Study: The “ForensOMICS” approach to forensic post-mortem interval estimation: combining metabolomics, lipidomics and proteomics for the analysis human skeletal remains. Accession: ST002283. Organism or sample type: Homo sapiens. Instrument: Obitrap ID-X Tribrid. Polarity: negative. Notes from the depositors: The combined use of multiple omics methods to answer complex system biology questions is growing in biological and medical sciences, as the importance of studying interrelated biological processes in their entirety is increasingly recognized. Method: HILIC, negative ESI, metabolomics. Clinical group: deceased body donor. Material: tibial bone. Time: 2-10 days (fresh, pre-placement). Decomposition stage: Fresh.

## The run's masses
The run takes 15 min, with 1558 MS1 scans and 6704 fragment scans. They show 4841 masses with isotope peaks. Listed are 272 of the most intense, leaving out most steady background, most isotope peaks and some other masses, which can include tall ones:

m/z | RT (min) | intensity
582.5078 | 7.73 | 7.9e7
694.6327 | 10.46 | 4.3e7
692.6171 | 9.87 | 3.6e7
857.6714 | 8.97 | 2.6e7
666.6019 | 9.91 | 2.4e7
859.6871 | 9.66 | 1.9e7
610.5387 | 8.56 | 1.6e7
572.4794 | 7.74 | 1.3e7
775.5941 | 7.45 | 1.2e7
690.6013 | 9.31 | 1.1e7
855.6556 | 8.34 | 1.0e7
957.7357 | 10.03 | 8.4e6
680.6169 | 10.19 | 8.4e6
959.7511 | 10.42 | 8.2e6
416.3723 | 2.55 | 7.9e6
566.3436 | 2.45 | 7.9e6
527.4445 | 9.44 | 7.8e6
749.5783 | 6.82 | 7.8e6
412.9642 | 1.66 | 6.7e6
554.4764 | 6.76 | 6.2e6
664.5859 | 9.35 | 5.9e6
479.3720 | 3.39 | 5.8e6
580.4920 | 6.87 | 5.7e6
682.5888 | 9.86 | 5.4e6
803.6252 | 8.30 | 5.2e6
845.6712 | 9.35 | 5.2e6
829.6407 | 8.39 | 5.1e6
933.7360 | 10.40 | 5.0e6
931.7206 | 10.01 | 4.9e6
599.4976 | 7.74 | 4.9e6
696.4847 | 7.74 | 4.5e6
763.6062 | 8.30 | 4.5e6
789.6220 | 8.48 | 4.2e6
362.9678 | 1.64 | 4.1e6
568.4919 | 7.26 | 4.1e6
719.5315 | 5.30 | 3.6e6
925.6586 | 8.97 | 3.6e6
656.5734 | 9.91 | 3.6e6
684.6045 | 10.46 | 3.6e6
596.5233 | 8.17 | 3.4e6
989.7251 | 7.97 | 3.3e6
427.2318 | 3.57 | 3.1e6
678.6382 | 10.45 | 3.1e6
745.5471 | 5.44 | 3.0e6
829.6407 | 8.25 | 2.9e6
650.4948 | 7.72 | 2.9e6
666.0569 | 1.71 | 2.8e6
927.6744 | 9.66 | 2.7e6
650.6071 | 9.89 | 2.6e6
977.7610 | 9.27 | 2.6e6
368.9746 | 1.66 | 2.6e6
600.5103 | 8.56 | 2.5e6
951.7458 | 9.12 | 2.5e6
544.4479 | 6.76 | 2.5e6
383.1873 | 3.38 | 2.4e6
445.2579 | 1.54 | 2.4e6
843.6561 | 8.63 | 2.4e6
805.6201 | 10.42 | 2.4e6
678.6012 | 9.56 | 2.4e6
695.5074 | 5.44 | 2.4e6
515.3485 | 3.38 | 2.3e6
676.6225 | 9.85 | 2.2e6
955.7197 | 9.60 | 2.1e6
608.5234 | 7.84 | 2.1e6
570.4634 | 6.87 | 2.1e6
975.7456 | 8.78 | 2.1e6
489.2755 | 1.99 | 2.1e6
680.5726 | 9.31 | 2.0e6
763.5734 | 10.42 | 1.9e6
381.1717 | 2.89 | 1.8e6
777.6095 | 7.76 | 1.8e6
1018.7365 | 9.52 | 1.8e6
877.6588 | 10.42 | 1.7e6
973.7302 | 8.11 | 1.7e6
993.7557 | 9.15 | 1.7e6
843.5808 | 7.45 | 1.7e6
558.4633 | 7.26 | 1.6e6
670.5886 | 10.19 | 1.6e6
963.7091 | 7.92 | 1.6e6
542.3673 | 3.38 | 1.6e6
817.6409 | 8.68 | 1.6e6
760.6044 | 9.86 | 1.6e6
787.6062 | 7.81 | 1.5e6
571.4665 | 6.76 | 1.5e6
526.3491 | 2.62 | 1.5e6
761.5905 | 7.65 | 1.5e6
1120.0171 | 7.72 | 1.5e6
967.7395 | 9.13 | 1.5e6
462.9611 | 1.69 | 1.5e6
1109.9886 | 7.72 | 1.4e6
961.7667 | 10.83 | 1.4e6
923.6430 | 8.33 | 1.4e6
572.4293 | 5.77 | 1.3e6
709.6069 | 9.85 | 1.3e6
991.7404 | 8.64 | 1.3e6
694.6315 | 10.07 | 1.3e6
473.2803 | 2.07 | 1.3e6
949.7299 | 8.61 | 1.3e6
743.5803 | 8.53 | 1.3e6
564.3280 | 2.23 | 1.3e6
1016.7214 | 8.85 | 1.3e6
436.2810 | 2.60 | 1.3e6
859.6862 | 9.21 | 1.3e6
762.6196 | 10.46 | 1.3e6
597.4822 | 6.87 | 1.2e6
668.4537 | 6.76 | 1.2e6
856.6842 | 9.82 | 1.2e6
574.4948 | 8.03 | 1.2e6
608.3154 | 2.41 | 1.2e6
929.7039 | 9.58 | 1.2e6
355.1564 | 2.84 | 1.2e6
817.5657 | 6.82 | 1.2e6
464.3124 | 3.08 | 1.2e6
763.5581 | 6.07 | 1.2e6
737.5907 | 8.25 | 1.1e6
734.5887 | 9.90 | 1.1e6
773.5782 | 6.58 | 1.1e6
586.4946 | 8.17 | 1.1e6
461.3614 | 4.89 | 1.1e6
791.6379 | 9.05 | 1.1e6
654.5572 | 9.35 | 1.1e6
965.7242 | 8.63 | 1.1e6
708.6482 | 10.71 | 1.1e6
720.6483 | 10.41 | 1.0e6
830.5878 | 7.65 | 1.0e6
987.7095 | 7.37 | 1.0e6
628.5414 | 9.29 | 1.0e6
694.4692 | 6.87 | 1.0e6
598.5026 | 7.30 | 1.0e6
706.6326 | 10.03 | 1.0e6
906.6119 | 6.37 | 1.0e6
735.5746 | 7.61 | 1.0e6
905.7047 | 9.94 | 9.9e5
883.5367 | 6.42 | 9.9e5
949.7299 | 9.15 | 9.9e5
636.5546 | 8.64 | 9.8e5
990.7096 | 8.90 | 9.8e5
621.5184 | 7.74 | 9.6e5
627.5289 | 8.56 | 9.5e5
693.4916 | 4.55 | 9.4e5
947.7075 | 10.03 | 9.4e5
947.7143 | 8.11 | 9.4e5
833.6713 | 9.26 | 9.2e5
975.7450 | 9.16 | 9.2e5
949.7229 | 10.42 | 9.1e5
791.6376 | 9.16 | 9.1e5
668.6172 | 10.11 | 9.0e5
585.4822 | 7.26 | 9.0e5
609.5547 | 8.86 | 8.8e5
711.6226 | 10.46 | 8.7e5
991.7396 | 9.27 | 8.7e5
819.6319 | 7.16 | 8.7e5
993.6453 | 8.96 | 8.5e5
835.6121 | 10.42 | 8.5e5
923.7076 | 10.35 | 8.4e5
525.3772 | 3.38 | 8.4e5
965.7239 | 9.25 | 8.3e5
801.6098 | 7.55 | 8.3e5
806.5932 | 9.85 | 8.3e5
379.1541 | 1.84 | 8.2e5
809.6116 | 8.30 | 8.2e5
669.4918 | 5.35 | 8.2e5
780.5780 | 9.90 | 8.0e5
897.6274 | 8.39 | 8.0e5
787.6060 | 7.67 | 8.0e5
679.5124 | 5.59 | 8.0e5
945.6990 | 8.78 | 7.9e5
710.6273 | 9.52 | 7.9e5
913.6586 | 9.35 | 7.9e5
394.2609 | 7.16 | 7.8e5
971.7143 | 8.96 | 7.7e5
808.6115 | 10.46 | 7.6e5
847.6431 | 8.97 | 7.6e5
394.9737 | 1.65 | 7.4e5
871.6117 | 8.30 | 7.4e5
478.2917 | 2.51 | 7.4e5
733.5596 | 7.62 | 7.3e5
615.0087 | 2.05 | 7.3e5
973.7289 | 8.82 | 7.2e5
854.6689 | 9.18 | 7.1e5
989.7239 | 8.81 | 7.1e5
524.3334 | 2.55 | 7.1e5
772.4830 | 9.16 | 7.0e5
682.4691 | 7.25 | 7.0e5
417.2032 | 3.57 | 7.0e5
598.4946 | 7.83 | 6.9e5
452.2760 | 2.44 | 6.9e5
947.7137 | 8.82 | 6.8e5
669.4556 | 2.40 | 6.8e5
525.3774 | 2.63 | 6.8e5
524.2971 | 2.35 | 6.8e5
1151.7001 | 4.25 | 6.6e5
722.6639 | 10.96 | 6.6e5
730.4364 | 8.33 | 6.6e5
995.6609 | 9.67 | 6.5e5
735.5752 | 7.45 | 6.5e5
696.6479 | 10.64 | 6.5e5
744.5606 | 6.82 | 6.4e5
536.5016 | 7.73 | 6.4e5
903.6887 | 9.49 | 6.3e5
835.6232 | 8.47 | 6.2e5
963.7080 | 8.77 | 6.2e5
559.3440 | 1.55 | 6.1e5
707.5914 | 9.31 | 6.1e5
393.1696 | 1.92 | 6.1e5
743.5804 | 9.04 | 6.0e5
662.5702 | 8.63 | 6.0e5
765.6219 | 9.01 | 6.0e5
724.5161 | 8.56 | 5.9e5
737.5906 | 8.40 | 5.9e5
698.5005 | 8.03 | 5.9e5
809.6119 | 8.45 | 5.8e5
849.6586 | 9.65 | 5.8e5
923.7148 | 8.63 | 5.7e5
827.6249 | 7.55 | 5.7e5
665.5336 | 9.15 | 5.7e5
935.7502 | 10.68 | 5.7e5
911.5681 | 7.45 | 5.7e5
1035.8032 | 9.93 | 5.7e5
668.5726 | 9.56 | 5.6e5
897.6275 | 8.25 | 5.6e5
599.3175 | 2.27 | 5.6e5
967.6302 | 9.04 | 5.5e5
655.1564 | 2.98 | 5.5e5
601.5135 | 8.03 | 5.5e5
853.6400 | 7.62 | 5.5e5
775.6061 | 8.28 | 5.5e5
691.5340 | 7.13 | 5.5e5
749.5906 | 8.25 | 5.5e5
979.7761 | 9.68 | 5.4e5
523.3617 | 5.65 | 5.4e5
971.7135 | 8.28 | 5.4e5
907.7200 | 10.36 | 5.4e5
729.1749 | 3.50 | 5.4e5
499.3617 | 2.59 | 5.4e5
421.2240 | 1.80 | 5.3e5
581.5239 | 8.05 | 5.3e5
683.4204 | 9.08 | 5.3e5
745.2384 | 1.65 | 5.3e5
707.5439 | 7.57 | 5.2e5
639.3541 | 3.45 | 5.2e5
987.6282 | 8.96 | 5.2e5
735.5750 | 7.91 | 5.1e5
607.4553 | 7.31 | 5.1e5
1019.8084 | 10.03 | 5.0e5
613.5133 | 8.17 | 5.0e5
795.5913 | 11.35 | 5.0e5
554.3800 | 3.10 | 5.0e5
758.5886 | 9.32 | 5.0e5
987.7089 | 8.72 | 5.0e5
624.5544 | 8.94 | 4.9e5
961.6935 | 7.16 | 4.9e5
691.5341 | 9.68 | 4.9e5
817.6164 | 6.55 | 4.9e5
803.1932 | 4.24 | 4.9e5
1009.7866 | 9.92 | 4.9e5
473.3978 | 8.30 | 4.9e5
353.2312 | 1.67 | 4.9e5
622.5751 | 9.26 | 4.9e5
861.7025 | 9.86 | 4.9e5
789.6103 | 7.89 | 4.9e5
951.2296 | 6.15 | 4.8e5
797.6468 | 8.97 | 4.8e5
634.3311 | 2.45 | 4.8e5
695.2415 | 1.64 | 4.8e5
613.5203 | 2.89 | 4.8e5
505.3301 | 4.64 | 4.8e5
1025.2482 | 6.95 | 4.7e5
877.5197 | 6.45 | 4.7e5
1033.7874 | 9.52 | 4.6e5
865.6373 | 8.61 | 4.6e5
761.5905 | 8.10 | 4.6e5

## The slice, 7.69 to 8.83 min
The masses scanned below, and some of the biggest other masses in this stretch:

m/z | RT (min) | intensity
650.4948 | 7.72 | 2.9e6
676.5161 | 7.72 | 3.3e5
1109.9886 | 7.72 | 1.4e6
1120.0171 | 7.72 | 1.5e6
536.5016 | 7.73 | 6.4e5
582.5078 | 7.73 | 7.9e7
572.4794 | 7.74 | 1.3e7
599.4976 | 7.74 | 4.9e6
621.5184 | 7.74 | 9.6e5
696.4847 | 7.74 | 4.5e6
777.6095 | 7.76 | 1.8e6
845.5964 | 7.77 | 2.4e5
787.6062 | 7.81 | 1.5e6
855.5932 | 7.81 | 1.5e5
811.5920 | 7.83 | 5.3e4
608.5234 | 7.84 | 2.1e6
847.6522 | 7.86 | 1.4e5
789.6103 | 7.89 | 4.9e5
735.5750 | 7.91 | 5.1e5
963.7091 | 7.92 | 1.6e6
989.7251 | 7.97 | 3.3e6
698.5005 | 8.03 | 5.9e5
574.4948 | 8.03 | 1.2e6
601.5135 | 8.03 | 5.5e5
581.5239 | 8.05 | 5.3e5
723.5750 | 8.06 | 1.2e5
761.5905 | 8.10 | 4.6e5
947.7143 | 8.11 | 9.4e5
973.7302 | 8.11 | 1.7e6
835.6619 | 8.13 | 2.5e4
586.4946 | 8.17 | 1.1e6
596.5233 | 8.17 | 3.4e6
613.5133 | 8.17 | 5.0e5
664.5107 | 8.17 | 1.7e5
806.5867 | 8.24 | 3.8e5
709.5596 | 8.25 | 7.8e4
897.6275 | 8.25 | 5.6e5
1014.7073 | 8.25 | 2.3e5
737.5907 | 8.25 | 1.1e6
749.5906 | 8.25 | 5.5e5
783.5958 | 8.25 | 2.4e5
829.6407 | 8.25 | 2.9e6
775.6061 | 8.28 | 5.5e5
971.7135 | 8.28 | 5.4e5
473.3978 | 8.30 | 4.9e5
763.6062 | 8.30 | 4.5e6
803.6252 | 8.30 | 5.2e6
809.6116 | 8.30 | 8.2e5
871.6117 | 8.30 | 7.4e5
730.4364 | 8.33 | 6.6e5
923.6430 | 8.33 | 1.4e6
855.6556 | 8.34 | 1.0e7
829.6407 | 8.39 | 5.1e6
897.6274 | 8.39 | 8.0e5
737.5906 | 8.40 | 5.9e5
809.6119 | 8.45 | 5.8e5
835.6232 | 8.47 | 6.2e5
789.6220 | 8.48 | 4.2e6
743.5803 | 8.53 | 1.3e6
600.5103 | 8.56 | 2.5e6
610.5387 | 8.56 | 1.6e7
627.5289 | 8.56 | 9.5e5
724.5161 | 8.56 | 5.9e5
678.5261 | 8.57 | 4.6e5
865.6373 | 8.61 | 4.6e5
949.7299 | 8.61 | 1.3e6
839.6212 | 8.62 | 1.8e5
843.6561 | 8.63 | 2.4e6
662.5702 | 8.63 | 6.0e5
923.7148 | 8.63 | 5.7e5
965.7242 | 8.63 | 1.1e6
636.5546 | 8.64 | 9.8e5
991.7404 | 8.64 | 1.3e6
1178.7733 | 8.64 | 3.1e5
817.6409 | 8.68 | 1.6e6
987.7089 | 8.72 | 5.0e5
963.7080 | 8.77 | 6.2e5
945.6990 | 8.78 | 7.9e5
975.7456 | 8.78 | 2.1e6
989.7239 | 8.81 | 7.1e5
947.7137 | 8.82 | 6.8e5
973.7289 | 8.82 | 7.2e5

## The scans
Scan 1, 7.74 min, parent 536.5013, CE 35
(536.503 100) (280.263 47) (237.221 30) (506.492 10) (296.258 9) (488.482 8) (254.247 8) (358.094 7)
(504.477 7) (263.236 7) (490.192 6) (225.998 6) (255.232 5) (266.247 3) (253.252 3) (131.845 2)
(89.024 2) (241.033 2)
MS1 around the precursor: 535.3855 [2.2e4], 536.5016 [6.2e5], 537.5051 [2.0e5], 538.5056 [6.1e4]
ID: Lipid Cer 34:1;O2 (C34H67NO3, [M-H]-), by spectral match.

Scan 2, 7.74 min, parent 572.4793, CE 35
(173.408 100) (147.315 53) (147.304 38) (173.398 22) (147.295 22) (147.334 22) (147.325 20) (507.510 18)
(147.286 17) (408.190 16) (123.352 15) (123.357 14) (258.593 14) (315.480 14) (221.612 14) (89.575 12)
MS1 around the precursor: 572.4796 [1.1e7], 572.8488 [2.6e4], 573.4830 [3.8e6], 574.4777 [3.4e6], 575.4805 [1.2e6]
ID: Comes out with scan 1, and the two masses fit one molecule, C34H67NO3, as [M-H]- there and [M+Cl]- here. The ion is then C34H67ClNO3-.

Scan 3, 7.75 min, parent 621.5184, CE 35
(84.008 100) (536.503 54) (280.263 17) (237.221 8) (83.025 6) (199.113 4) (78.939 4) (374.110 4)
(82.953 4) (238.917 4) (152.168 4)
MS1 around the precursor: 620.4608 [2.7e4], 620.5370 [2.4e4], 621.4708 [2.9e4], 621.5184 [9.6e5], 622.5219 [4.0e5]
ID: Formula candidates: C37H69N2O5- 0.36.

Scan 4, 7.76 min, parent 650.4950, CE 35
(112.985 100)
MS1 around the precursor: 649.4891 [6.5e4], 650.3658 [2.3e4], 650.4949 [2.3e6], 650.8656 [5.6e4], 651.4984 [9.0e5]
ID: Appears at about the same time as scan 1, and together they fit one molecule, C34H67NO3, as [M-H]- there and [M+CF3COO]- here. A weak lead: Cer 34:1;O2, C34H67NO3, [M+CF3COO]-. This ion alone may not settle the call. (p = 0.55)

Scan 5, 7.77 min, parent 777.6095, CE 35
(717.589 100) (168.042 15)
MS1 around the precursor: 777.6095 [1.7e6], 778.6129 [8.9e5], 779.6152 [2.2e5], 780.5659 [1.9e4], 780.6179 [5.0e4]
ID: [M+HCOO]- of SM 36:0;O2, C41H85N2O6P. (p = 0.96)

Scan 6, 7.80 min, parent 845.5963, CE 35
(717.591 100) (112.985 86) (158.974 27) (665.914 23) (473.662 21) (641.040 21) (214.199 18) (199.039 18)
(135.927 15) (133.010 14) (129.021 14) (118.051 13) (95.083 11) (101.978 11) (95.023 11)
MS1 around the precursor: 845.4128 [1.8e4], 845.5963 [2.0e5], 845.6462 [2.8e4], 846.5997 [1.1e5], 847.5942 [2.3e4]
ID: Elutes with scan 5, and together they fit one molecule, C41H85N2O6P, as [M+HCOO]- there and [M+HCOO+HCOONa]- here. The ion is then C43H87N2NaO10P-.

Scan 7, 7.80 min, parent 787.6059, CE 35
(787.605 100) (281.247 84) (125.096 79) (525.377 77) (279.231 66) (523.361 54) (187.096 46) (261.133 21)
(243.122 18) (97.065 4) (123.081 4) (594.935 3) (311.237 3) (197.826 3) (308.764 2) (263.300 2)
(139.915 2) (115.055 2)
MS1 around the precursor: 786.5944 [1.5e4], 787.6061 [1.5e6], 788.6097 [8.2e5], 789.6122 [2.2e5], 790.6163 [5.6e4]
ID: Best ion formula, uncertain: C48H83O8-.

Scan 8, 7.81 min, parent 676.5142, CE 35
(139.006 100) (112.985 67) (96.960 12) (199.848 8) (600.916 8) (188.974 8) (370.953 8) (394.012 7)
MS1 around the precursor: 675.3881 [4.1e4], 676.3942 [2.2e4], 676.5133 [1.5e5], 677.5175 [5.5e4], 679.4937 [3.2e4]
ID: Best ion formula, uncertain: C38H71NNaO7-. This ion alone may not settle the call. Much of the strong signal is not assigned to this ion.

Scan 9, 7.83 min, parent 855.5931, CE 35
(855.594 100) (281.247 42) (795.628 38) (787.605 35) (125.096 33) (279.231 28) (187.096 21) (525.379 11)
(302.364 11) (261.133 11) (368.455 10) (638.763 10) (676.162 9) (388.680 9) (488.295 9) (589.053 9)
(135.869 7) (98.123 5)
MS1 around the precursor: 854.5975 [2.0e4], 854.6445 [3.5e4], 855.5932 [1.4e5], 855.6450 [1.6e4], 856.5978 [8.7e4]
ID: Best ion formula, uncertain: C49H84NaO10-.

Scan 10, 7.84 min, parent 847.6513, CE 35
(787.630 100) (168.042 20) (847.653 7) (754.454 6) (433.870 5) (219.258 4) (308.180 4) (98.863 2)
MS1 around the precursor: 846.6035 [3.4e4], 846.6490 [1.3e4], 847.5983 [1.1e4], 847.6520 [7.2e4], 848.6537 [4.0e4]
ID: Precursor loses C2H4O2 to 787.630. Probably SM 40:1;O3, C45H91N2O7P, as [M+HCOO]-. A better scan would help confirm this. (p = 0.73)

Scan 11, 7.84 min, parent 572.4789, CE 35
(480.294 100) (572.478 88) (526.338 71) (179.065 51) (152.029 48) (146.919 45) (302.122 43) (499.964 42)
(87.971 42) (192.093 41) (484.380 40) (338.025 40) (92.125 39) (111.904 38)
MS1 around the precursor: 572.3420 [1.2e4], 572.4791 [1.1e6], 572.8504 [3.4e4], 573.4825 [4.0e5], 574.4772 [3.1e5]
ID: Appears at about the same time as scan 1, and the two masses fit one molecule, C34H67NO3, as [M-H]- there and [M+Cl]- here. The ion is then C34H67ClNO3-.

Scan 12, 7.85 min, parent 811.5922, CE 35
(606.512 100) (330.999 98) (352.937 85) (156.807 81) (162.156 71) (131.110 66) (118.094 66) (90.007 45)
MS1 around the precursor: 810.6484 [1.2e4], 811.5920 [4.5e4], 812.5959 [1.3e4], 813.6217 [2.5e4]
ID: Best ion formula, uncertain: C43H85N2NaO8P-. This ion alone may not settle the call. Much of the strong signal is not assigned to this ion.

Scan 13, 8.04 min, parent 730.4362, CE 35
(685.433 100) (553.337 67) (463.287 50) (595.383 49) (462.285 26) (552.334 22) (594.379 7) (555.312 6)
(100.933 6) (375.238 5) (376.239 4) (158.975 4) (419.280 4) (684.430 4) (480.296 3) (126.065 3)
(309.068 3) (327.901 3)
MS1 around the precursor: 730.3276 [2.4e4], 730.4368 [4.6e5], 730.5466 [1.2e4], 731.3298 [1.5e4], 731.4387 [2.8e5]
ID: Formula candidates: C37H64NO13- 0.34; C44H60NO8- 0.08.

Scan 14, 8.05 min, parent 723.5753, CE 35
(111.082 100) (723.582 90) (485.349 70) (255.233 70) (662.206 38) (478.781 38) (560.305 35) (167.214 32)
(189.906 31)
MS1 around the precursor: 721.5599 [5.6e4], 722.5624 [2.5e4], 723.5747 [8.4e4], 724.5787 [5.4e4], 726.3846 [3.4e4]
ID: Best ion formula, uncertain: C43H79O8-.

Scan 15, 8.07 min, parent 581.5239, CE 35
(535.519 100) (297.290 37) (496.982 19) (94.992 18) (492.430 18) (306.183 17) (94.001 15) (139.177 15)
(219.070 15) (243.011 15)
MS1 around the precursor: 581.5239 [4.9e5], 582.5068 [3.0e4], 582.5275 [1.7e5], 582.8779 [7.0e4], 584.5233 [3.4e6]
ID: Precursor loses CH2O2 to 535.519. Best ion formula, uncertain: C35H69N2O4-. (p = 0.55)

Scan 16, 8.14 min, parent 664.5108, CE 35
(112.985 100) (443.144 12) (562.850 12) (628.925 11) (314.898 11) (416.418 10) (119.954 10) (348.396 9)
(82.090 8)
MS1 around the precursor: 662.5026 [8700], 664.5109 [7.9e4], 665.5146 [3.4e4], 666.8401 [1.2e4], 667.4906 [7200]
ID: Ion formula C37H71NNaO7-; adduct and structure open. This ion alone may not settle the call. (p = 0.98)

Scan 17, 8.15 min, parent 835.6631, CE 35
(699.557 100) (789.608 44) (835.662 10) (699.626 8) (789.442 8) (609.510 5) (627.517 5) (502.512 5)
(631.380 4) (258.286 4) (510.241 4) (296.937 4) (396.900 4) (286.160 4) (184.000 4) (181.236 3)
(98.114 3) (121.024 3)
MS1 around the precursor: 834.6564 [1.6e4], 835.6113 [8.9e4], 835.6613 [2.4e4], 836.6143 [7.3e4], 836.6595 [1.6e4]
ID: Best ion formula, uncertain: C50H91O9-. A better scan would help confirm this. Much of the strong signal is not assigned to this ion. The spectrum may be mixed.

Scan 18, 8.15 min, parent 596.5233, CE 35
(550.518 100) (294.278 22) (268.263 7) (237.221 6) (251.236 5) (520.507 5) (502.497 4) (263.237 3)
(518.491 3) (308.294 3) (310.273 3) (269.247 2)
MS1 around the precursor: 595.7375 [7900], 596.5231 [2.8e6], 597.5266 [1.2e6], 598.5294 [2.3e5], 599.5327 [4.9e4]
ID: Cer 35:1;O2, C35H69NO3, [M+HCOO]- (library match). Compound class: ceramide.

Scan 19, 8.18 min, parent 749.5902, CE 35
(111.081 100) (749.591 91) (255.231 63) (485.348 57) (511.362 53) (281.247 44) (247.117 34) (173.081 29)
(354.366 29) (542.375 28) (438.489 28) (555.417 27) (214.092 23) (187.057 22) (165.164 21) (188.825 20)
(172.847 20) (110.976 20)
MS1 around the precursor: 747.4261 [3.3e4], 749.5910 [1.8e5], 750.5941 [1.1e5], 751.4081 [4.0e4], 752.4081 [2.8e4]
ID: Likely formula C45H82O8 ([M-H]-, ion C45H81O8-). A better scan would help confirm this. (p = 0.92)

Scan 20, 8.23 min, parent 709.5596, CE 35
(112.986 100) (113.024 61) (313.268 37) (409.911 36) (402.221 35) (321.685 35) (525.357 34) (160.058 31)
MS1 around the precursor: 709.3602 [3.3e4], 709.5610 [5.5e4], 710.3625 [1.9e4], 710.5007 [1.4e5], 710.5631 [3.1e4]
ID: Best ion formula, uncertain: C42H77O8-. This ion alone may not settle the call. Much of the strong signal is not assigned to this ion.

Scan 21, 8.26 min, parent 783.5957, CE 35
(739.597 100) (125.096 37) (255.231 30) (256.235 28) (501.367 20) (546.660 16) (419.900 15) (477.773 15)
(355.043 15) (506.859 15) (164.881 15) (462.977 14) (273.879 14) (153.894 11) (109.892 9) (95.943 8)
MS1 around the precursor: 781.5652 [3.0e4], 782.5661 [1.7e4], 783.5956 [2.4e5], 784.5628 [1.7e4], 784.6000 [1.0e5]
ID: Ion formula C45H83O10-; adduct and structure open. This ion alone may not settle the call.

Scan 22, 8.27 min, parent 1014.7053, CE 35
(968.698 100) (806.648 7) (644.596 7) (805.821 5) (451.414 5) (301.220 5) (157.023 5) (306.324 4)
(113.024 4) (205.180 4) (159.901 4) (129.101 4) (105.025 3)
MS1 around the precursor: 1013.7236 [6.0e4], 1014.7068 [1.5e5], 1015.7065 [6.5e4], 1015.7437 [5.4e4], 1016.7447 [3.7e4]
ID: Precursor loses CH2O2 to 968.698. Best ion formula, uncertain: C59H101NO10P-. A better scan would help confirm this. (p = 0.72)

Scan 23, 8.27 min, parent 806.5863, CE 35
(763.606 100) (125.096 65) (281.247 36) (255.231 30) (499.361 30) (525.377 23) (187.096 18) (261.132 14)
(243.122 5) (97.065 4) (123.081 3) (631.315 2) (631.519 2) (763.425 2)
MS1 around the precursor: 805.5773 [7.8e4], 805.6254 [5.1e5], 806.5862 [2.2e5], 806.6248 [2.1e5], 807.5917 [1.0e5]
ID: Ion formula C43H85NO10P-; adduct and structure open. A better scan would help confirm this. (p = 0.94)

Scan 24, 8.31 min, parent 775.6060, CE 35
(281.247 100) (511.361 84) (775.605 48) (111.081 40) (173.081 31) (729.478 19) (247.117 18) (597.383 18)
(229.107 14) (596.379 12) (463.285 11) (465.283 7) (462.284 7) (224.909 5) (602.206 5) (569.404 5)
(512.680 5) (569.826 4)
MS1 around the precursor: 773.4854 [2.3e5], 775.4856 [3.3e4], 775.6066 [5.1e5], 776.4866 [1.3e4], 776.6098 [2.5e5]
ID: Best ion formula, uncertain: C47H83O8-.

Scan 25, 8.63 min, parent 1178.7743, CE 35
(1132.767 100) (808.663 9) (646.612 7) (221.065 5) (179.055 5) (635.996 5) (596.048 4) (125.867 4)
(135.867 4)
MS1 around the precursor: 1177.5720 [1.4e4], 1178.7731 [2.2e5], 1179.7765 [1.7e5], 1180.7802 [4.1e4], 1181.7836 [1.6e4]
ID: Ion formula C61H112NO20-; adduct and structure open. (p = 0.99) Likely class: Sphingolipids.

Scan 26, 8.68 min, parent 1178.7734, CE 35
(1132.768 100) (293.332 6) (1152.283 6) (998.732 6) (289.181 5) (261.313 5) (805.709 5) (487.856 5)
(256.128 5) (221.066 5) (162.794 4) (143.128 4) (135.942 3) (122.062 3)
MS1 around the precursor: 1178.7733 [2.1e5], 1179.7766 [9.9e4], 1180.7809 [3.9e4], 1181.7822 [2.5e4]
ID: Precursor loses CH2O2 to 1132.768. Ion formula C61H112NO20-; adduct and structure open. (p = 0.97) Likely class: Sphingolipids. A better scan would help confirm this.

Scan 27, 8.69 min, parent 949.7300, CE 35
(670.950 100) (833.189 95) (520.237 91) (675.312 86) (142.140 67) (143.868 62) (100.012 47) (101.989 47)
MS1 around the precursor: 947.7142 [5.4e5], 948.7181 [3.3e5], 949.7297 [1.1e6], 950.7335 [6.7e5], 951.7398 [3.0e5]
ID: Best ion formula, uncertain: C63H97O6-. A better scan would help confirm this. Much of the strong signal is not assigned to this ion.

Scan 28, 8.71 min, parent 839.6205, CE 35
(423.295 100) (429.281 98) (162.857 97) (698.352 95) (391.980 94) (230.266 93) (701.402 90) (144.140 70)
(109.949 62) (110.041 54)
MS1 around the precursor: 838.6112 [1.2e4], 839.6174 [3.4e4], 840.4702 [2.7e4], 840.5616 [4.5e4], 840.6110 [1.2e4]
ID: Ion formula C45H89N2NaO8P-; adduct and structure open. This ion alone may not settle the call. Much of the strong signal is not assigned to this ion.

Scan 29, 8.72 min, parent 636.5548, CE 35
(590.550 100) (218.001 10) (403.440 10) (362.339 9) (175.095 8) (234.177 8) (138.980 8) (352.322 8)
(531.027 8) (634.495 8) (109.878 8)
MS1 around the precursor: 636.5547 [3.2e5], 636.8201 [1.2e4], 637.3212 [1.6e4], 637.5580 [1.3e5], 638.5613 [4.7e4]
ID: Precursor loses CH2O2 to 590.550. Best ion formula, uncertain: C39H74NO5-. (p = 0.75)

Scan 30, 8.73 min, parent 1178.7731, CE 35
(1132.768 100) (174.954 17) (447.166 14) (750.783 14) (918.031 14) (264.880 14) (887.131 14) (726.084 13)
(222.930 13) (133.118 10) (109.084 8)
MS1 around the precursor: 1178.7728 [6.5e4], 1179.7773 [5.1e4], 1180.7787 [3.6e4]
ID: Precursor loses CH2O2 to 1132.768. Best ion formula, uncertain: C58H104N11O14-. (p = 0.69)

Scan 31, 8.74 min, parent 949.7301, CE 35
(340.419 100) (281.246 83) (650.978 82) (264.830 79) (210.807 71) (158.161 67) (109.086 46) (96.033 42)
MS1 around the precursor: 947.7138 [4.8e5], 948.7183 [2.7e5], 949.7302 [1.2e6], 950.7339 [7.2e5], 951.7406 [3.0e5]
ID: Best ion formula, uncertain: C63H97O6-. A better scan would help confirm this. Much of the strong signal is not assigned to this ion.

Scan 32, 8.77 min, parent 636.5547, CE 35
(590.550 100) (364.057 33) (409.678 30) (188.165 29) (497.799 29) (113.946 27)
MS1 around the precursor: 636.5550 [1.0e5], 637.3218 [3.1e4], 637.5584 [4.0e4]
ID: Precursor loses CH2O2 to 590.550. Best ion formula, uncertain: C39H74NO5-. (p = 0.69)

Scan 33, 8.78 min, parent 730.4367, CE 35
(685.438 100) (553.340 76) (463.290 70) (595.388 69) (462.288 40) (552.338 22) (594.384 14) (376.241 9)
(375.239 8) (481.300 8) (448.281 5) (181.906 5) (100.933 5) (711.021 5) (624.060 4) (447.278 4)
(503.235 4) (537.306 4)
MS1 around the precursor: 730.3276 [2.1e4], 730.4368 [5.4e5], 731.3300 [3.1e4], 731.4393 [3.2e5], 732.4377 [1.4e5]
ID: Formula candidates: C37H64NO13- 0.18.

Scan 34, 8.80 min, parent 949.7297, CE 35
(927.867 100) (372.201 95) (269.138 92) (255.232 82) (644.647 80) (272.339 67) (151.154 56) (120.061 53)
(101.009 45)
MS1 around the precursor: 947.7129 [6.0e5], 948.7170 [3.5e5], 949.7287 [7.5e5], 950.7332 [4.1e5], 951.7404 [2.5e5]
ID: Best ion formula, uncertain: C63H97O6-. Much of the strong signal is not assigned to this ion.

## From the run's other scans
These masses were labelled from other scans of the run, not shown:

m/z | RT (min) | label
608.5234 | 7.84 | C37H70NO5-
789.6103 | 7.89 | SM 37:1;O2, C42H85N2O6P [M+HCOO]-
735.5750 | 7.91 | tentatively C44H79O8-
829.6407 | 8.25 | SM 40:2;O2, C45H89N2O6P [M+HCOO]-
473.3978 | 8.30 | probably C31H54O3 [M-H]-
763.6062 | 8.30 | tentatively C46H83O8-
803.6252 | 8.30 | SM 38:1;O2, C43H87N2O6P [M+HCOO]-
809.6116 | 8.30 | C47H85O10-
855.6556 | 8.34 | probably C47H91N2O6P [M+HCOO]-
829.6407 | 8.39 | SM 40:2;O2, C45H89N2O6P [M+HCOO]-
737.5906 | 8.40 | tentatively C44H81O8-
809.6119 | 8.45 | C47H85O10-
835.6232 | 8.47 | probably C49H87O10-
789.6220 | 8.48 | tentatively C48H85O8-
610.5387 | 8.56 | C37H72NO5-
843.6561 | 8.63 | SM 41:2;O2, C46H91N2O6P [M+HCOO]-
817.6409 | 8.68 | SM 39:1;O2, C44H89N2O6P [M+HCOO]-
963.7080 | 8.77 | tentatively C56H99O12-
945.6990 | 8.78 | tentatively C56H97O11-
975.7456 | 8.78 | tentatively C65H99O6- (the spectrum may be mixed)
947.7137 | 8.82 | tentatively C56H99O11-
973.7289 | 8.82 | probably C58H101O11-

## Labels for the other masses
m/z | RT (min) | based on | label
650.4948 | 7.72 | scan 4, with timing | probably [M+CF3COO]- of the molecule that gives 536.5016 (putatively Cer 34:1;O2)
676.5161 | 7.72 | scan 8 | tentatively C38H71NNaO7- (the spectrum may be mixed)
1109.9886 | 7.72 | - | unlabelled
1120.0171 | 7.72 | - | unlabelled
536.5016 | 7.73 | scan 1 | putatively Cer 34:1;O2, C34H67NO3 [M-H]-
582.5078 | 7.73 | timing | probably [M+HCOO]- of the molecule that gives 536.5016 (putatively Cer 34:1;O2)
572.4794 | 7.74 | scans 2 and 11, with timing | probably [M+Cl]- of the molecule that gives 536.5016 (putatively Cer 34:1;O2)
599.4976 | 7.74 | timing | probably [M+NO3]- of the molecule that gives 536.5016 (putatively Cer 34:1;O2)
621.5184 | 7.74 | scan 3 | unlabelled
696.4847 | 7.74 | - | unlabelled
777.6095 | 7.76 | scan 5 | SM 36:0;O2, C41H85N2O6P [M+HCOO]-
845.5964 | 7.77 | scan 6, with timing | probably [M+HCOO+HCOONa]- of the molecule that gives 777.6095 (SM 36:0;O2)
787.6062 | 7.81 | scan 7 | tentatively C48H83O8-
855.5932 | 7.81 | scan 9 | tentatively C49H84NaO10-
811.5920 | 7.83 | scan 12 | tentatively C43H85N2NaO8P- (the spectrum may be mixed)
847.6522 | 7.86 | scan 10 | likely SM 40:1;O3, C45H91N2O7P [M+HCOO]-
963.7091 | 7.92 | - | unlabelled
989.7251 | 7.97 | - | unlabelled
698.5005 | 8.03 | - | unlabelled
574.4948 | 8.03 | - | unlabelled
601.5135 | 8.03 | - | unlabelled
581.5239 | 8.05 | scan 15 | tentatively C35H69N2O4-
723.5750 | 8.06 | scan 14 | tentatively C43H79O8-
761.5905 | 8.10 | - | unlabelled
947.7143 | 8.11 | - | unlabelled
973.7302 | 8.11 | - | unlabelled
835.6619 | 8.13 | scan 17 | tentatively C50H91O9- (the spectrum may be mixed)
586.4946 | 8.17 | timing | probably [M+Cl]- of the molecule that gives 596.5233 (putatively Cer 35:1;O2)
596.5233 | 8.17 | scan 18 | putatively Cer 35:1;O2, C35H69NO3 [M+HCOO]-
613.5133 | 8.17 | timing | probably [M+NO3]- of the molecule that gives 596.5233 (putatively Cer 35:1;O2)
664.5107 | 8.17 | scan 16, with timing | probably [M+HCOO+HCOONa]- of the molecule that gives 596.5233 (putatively Cer 35:1;O2)
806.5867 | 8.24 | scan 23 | probably C43H85NO10P-
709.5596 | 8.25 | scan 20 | tentatively C42H77O8- (the spectrum may be mixed)
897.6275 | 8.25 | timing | probably [M+HCOO+HCOONa]- of the molecule that gives 829.6407 (SM 40:2;O2)
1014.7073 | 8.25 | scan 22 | tentatively C59H101NO10P-
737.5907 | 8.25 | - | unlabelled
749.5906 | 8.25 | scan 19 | probably C45H82O8 [M-H]-
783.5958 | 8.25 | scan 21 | probably C45H83O10-
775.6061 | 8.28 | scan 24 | tentatively C47H83O8-
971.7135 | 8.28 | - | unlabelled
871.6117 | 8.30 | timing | probably [M+HCOO+HCOONa]- of the molecule that gives 803.6252 (SM 38:1;O2)
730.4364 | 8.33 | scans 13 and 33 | unlabelled
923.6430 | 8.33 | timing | probably [M+HCOO+HCOONa]- of the molecule that gives 855.6556 (C47H91N2O6P)
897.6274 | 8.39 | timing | probably [M+HCOO+HCOONa]- of the molecule that gives 829.6407 (SM 40:2;O2)
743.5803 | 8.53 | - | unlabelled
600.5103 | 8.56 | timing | probably [M+Cl]- of the molecule that gives 610.5387 (C36H71NO3)
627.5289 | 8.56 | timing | probably [M+NO3]- of the molecule that gives 610.5387 (C36H71NO3)
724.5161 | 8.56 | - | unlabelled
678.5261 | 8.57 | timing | probably [M+HCOO+HCOONa]- of the molecule that gives 610.5387 (C36H71NO3)
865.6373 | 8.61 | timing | probably [M-H+HCOONa]- of the molecule that gives 843.6561 (SM 41:2;O2)
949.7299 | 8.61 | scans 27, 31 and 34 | tentatively C63H97O6- (the spectrum may be mixed)
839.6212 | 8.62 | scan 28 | probably C45H89N2NaO8P- (the spectrum may be mixed)
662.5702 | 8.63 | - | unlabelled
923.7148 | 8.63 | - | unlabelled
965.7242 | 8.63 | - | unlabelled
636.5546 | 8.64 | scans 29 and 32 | tentatively C39H74NO5-
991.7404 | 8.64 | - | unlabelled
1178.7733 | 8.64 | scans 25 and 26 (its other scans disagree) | C61H112NO20-
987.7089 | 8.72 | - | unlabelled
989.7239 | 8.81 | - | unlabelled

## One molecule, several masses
- At 7.73 min, 5 masses probably come from one molecule, putatively Cer 34:1;O2 (C34H67NO3): 536.5016 [M-H]-, 582.5078 [M+HCOO]-, 572.4794 [M+Cl]-, 599.4976 [M+NO3]- and 650.4948 [M+CF3COO]-.
- At 7.76 min, 2 masses probably come from one molecule, SM 36:0;O2 (C41H85N2O6P): 777.6095 [M+HCOO]- and 845.5964 [M+HCOO+HCOONa]-.
- At 8.17 min, 4 masses probably come from one molecule, putatively Cer 35:1;O2 (C35H69NO3): 596.5233 [M+HCOO]-, 586.4946 [M+Cl]-, 613.5133 [M+NO3]- and 664.5107 [M+HCOO+HCOONa]-.
- At 8.25 min, 2 masses probably come from one molecule, SM 40:2;O2 (C45H89N2O6P): 829.6407 [M+HCOO]- and 897.6275 [M+HCOO+HCOONa]-.
- At 8.30 min, 2 masses probably come from one molecule, SM 38:1;O2 (C43H87N2O6P): 803.6252 [M+HCOO]- and 871.6117 [M+HCOO+HCOONa]-.
- At 8.34 min, 2 masses probably come from one molecule, C47H91N2O6P: 855.6556 [M+HCOO]- and 923.6430 [M+HCOO+HCOONa]-.
- At 8.39 min, 2 masses probably come from one molecule, SM 40:2;O2 (C45H89N2O6P): 829.6407 [M+HCOO]- and 897.6274 [M+HCOO+HCOONa]-.
- At 8.56 min, 4 masses probably come from one molecule, C36H71NO3: 610.5387 [M+HCOO]-, 600.5103 [M+Cl]-, 627.5289 [M+NO3]- and 678.5261 [M+HCOO+HCOONa]-.
- At 8.63 min, 2 masses probably come from one molecule, SM 41:2;O2 (C46H91N2O6P): 843.6561 [M+HCOO]- and 865.6373 [M-H+HCOONa]-.